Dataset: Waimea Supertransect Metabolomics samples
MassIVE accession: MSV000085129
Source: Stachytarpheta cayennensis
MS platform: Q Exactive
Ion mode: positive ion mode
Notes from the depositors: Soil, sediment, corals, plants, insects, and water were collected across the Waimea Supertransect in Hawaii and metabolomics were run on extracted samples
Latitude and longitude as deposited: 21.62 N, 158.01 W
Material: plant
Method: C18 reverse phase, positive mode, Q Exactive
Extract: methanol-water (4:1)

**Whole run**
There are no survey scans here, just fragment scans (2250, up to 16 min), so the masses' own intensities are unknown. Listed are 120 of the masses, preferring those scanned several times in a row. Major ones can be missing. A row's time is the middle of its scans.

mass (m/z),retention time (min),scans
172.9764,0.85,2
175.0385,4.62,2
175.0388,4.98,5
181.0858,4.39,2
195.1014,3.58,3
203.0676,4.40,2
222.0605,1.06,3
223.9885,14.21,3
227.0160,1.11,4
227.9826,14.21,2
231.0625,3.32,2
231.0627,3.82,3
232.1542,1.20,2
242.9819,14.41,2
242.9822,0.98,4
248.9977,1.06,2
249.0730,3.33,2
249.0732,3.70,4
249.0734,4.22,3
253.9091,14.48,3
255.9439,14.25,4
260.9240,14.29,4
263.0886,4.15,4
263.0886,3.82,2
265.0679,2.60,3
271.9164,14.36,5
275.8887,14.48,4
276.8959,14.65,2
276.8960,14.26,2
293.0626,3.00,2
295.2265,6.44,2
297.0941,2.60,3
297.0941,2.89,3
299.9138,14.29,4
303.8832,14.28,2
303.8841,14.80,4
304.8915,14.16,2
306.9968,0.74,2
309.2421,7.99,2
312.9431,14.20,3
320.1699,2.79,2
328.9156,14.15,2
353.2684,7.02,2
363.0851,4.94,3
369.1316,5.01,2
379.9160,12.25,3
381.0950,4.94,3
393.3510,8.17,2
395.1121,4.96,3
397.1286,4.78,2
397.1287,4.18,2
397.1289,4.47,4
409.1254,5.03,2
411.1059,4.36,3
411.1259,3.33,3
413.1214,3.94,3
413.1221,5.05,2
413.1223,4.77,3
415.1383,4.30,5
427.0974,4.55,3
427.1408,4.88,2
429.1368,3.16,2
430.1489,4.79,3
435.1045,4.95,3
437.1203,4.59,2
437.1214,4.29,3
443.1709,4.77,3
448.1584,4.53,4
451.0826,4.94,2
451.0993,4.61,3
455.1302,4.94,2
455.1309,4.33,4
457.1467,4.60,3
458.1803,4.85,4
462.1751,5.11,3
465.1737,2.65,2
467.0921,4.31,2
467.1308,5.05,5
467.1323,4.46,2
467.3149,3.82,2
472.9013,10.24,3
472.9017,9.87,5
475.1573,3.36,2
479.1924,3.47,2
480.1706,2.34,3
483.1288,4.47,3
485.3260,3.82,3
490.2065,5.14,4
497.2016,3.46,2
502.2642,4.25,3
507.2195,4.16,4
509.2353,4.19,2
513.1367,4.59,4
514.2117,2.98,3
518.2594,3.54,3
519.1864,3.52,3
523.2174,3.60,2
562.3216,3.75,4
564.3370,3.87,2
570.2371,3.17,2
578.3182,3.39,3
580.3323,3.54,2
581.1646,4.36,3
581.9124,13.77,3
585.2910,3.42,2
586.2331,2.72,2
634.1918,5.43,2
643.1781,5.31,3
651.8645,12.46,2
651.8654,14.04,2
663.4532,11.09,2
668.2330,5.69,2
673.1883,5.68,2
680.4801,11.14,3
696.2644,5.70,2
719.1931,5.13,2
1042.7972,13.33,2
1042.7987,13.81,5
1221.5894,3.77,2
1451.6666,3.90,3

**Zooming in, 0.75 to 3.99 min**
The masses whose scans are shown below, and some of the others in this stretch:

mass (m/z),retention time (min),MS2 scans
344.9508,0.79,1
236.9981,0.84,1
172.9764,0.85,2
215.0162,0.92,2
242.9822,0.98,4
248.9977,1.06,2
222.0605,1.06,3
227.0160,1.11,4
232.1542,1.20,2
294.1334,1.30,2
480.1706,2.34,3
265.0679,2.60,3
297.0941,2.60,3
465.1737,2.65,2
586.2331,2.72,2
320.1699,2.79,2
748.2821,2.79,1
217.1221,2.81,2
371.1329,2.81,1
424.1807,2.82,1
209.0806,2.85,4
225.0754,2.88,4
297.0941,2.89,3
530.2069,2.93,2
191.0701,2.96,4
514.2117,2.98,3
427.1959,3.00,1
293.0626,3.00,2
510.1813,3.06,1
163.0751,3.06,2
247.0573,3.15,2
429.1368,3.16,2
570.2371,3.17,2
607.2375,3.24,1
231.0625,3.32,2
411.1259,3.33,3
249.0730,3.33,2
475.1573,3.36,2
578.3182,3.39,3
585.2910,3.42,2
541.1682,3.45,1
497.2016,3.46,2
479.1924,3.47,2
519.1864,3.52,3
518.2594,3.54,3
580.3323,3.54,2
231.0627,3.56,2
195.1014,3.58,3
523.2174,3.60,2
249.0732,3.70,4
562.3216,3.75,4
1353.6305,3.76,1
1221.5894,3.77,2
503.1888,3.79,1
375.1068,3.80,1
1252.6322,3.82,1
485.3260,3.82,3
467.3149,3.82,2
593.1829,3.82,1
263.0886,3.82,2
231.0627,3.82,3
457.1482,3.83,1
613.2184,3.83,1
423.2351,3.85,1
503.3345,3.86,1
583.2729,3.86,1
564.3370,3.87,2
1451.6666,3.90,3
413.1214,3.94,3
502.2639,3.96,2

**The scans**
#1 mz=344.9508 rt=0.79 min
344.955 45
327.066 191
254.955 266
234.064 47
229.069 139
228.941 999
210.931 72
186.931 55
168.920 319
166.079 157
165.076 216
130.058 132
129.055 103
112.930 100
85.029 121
Precursor loses C6H8O6 to 168.920. Fragments with one fitting formula: 129.055 C6H9O3+, 85.029 C4H5O2+. No confident formula. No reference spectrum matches.

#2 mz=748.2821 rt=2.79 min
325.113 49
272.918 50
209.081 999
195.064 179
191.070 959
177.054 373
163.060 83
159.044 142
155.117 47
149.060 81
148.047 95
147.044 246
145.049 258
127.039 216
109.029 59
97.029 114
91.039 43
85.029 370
Fragments with one fitting formula: 127.039 C6H7O3+, 109.029 C6H5O2+, 97.029 C5H5O2+, 85.029 C4H5O2+. No confident formula. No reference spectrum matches.

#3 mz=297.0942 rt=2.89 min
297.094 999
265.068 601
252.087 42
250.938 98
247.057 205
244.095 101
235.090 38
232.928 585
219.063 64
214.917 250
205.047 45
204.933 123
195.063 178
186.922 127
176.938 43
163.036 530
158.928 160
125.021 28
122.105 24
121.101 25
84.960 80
Peaks explained: 265.068 C11H14NaO6+, 219.063 C10H12NaO4+, 195.063 C8H12NaO4+, 163.036 C7H8NaO3+. Likely formula C12H18O7 ([M+Na]+, ion C12H18NaO7+).

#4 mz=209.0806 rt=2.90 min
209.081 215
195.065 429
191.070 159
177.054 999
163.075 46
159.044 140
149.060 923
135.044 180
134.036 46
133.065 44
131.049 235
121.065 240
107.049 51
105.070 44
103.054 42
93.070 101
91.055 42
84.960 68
Fragments: 195.065 C10H11O4+, 177.054 C10H9O3+, 149.060 C9H9O2+. Composition C11H13O4+; not identified further.

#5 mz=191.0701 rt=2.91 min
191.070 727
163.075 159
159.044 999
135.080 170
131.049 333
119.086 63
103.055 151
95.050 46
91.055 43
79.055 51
Peaks explained: 159.044 C10H7O2+, 135.080 C9H11O+, 131.049 C9H7O+. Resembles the [M+H-2H2O]+ spectrum of chlamydospordiol (COc1cc(=O)oc(C(C)C(C)O)c1CO, m/z 193.0859); the precursor differs by -H2. (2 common, 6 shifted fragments) Ion formula C11H11O3+. The link is tentative.

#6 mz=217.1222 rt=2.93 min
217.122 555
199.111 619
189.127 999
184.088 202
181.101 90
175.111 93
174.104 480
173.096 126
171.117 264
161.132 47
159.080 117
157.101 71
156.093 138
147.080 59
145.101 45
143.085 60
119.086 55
Assigned ions: 199.111 C14H15O+, 189.127 C13H17O+, 175.111 C12H15O+, 173.096 C12H13O+, 171.117 C13H15+, 159.080 C11H11O+. Composition C14H17O2+; not identified further.

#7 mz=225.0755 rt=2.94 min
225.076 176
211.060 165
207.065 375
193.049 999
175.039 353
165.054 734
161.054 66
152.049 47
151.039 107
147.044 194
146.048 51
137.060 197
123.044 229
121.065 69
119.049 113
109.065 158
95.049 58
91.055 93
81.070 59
Composition C11H13O5+; not identified further.

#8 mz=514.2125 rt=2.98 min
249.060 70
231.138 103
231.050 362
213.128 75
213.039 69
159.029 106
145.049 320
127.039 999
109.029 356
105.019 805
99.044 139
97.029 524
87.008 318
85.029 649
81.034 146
Fragment formulas: 127.039 C6H7O3+, 105.019 C3H5O4+, 85.029 C4H5O2+. Likely formula C20H32O14 ([M+NH4]+, ion C20H36NO14+).

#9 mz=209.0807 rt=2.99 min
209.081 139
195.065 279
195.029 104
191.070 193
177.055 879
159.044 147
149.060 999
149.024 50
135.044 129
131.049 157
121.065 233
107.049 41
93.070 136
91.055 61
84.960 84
Assigned ions: 195.065 C10H11O4+, 177.055 C10H9O3+, 149.060 C9H9O2+, 121.065 C8H9O+. Composition C11H13O4+; not identified further.

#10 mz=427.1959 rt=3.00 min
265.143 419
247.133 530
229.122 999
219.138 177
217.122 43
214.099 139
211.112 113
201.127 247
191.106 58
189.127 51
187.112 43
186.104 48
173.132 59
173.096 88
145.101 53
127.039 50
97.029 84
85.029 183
Fragments: 265.143 C15H21O4+, 247.133 C15H19O3+, 229.122 C15H17O2+, 201.127 C14H17O+. Likely formula C21H30O9 ([M+H]+, ion C21H31O9+).

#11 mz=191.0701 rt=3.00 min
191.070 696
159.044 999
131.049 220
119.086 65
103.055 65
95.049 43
Fragments: 159.044 C10H7O2+, 131.049 C9H7O+. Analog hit: IsoFerulic acid | COc1ccc(C=CC(=O)O)cc1O | [M+H-H2O]+ | delta +14.0157 | +CH2. 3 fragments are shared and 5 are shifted. That gives C11H11O3+. Treat the relationship as a lead only.

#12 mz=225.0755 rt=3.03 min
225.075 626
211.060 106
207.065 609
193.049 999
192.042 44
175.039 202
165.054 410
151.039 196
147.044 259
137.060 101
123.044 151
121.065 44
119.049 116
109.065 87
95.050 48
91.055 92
Peaks explained: 207.065 C11H11O4+, 193.049 C10H9O4+, 165.054 C9H9O3+. Likely formula C11H12O5 ([M+H]+, ion C11H13O5+).
Chance of each structure for C11H12O5 [M+H]+: 7% COC1OC(=O)c2c(O)c(C)c(O)c(C)c21 (in silico); 6% COC(=O)C1=COC2OCC34OC3CC1C24; 4% COC(=O)c1c(C)cc(=O)c(O)c(O)c1C; 83% other

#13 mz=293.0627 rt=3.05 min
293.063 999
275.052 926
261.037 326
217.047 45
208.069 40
Fragment formulas: 275.052 C12H12NaO6+, 261.037 C11H10NaO6+, 217.047 C10H10NaO4+. Likely formula C12H14O7 ([M+Na]+, ion C12H14NaO7+).

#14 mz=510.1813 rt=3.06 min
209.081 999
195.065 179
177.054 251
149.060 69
Fragment formulas: 209.081 C11H13O4+, 195.065 C10H11O4+, 177.054 C10H9O3+. Composition C20H32NO14+; not identified further. Class: Prenol lipids.

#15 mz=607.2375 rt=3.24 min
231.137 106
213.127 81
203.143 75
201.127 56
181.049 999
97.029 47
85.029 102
Assigned product ions: 231.137 C15H19O2+, 181.049 C9H9O4+. Likely formula C30H38O13 ([M+H]+, ion C30H39O13+).

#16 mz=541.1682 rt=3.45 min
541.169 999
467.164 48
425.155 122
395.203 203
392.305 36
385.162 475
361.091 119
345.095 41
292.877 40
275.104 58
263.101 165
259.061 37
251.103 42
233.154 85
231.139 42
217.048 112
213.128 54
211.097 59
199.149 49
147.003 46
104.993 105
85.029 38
Fragment formulas: 385.162 C20H26NaO6+, 275.104 C17H16NaO2+, 233.154 C15H21O2+, 217.048 C10H10NaO4+, 213.128 C15H17O+, 211.097 C11H15O4+. Best ion formula, uncertain: C26H30NaO11+.

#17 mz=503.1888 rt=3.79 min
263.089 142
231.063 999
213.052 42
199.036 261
Fragment formulas: 263.089 C12H16NaO5+, 231.063 C11H12NaO4+, 213.052 C11H10NaO3+, 199.036 C10H8NaO3+. Best ion formula, uncertain: C24H32NaO10+.

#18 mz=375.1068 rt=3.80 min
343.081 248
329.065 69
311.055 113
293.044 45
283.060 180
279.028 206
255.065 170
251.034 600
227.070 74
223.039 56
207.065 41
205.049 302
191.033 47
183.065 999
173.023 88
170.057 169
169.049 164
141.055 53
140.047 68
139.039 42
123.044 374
Precursor loses CH4O to 343.081. Assigned product ions: 343.081 C18H15O7+, 255.065 C15H11O4+, 205.049 C11H9O4+, 183.065 C9H11O4+, 169.049 C8H9O4+, 123.044 C7H7O2+. Likely formula C19H18O8 ([M+H]+, ion C19H19O8+).

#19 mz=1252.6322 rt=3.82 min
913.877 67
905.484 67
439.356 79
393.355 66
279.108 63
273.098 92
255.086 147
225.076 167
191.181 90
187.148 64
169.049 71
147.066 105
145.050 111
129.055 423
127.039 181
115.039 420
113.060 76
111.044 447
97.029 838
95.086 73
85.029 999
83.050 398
Fragments: 97.029 C5H5O2+, 85.029 C4H5O2+. Likely formula C59H94O27 ([M+NH4]+, ion C59H98NO27+). Class: Prenol lipids.

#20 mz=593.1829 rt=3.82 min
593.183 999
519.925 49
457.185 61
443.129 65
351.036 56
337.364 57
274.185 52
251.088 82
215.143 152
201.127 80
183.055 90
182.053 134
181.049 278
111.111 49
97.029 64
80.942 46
Best ion formula, uncertain: C26H34NaO14+. Another ion of the same compound would help confirm this.

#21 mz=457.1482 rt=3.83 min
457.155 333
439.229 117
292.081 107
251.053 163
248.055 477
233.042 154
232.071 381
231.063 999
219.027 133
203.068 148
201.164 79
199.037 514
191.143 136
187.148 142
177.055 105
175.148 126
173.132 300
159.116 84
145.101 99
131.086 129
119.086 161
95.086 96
Likely formula C22H26O9 ([M+Na]+, ion C22H26NaO9+). This scan alone may not settle the call.
Chance of each structure for C22H26O9 [M+Na]+: 10% COc1cc(C(=O)C(CO)Oc2c(OC)cc(C=CCO)cc2OC)cc(OC)c1O (in silico); 4% COc1cc(C(O)C(CO)Oc2c(OC)cc(C=CCO)cc2OC)cc2c1OCO2 (in silico); 86% other

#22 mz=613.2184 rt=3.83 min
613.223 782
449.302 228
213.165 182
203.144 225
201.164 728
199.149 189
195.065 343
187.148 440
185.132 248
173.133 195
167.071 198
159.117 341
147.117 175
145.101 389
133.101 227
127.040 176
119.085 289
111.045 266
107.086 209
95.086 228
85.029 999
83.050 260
Fragments with one fitting formula: 159.117 C12H15+, 145.101 C11H13+, 119.085 C9H11+, 111.045 C6H7O2+, 85.029 C4H5O2+. No confident formula. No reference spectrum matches.

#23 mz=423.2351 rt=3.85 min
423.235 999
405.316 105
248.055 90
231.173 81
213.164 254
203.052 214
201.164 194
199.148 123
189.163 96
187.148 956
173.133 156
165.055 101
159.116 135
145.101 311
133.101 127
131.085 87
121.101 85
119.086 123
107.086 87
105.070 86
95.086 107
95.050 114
Likely formula C21H36O7 ([M+Na]+, ion C21H36NaO7+). This scan alone may not settle the call.

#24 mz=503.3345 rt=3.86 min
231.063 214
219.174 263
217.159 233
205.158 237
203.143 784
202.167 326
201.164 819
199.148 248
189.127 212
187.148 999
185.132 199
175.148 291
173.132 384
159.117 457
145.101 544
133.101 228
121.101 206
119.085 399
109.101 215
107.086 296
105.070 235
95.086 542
Fragments: 203.143 C14H19O+, 201.164 C15H21+, 187.148 C14H19+. Likely formula C30H46O6 ([M+H]+, ion C30H47O6+). Class: Prenol lipids.

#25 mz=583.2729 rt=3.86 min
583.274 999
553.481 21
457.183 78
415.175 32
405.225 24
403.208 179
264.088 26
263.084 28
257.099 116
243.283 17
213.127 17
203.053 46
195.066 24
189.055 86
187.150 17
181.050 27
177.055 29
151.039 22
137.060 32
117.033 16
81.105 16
Best ion formula, uncertain: C27H44NaO12+. This scan alone may not settle the call.

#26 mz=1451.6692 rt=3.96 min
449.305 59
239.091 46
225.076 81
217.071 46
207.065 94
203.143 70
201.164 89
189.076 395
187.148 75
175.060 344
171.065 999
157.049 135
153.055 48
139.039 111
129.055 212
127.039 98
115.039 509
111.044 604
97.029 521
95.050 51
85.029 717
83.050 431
Fragments with one fitting formula: 115.039 C5H7O3+, 111.044 C6H7O2+, 97.029 C5H5O2+, 85.029 C4H5O2+, 83.050 C5H7O+. No confident formula. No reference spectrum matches.

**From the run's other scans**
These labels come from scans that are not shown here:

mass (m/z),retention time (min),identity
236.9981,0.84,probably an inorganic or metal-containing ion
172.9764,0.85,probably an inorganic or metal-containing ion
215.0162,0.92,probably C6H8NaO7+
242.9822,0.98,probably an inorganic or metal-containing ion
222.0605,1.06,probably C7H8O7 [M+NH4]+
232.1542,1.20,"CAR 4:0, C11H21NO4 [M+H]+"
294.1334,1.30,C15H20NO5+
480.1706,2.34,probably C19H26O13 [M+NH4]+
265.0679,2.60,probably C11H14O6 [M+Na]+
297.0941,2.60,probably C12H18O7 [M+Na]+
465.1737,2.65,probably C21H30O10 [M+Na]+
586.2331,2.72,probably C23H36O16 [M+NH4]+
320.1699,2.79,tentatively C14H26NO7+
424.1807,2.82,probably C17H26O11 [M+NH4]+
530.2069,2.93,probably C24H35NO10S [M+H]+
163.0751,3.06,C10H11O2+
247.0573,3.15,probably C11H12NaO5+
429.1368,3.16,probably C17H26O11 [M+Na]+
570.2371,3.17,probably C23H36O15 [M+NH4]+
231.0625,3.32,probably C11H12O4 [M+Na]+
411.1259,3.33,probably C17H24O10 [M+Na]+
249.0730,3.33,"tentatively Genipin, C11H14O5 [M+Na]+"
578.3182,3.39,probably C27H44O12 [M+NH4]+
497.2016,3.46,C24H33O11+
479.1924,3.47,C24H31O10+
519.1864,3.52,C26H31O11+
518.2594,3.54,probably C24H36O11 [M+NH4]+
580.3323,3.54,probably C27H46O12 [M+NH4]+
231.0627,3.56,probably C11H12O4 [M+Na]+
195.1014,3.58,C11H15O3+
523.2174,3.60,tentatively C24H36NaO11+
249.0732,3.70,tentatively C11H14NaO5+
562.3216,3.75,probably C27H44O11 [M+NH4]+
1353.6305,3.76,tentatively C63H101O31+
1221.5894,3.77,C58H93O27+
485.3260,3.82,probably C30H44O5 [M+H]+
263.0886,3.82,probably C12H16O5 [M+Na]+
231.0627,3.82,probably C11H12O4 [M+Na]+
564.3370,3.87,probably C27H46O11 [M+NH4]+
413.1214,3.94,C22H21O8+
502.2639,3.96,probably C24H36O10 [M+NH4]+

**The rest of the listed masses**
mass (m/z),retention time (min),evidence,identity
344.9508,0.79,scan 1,no label
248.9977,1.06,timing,probably [M+2Na-H]+ of the molecule that gives 222.0605 (C7H8O7)
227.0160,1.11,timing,probably [M+Na]+ of the molecule that gives 222.0605 (C7H8O7)
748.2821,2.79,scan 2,no label
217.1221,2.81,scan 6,C14H17O2+
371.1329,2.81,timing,probably [M+H-2H2O]+ of the molecule that gives 424.1807 (C17H26O11)
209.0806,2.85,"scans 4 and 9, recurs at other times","C11H13O4+ (perhaps background, or a peak's tail)"
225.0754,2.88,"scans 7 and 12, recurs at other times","probably C11H12O5 [M+H]+ (perhaps background, or a peak's tail)"
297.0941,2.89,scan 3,probably C12H18O7 [M+Na]+
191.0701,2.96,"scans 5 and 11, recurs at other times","C11H11O3+ (perhaps background, or a peak's tail)"
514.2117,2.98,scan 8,probably C20H32O14 [M+NH4]+
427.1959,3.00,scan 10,probably C21H30O9 [M+H]+
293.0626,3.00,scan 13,probably C12H14O7 [M+Na]+
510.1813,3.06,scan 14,C20H32NO14+
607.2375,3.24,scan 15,probably C30H38O13 [M+H]+
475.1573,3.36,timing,probably [2M+Na]+ of the molecule that gives 249.0730 (tentatively Genipin)
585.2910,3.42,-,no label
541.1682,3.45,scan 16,tentatively C26H30NaO11+
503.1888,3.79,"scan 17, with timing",probably [2M+Na]+ of the molecule that gives 263.0886 (C12H16O5)
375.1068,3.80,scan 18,probably C19H18O8 [M+H]+
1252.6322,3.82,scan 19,probably C59H94O27 [M+NH4]+
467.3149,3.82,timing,probably [M+H-H2O]+ of the molecule that gives 485.3260 (C30H44O5)
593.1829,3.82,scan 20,tentatively C26H34NaO14+
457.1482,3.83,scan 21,probably C22H26O9 [M+Na]+
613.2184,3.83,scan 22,no label
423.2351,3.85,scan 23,probably C21H36O7 [M+Na]+
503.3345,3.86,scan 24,probably C30H46O6 [M+H]+
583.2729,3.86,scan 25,tentatively C27H44NaO12+
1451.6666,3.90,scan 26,no label

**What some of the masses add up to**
- At 1.06 min, 3 masses probably come from one molecule, C7H8O7: 222.0605 [M+NH4]+, 227.0160 [M+Na]+ and 248.9977 [M+2Na-H]+.
- At 2.82 min, 2 masses probably come from one molecule, C17H26O11: 424.1807 [M+NH4]+ and 371.1329 [M+H-2H2O]+.
- At 3.33 min, 2 masses probably come from one molecule, tentatively Genipin (C11H14O5): 249.0730 [M+Na]+ and 475.1573 [2M+Na]+.
- At 3.82 min, 2 masses probably come from one molecule, C30H44O5: 485.3260 [M+H]+ and 467.3149 [M+H-H2O]+.
- At 3.82 min, 2 masses probably come from one molecule, C12H16O5: 263.0886 [M+Na]+ and 503.1888 [2M+Na]+.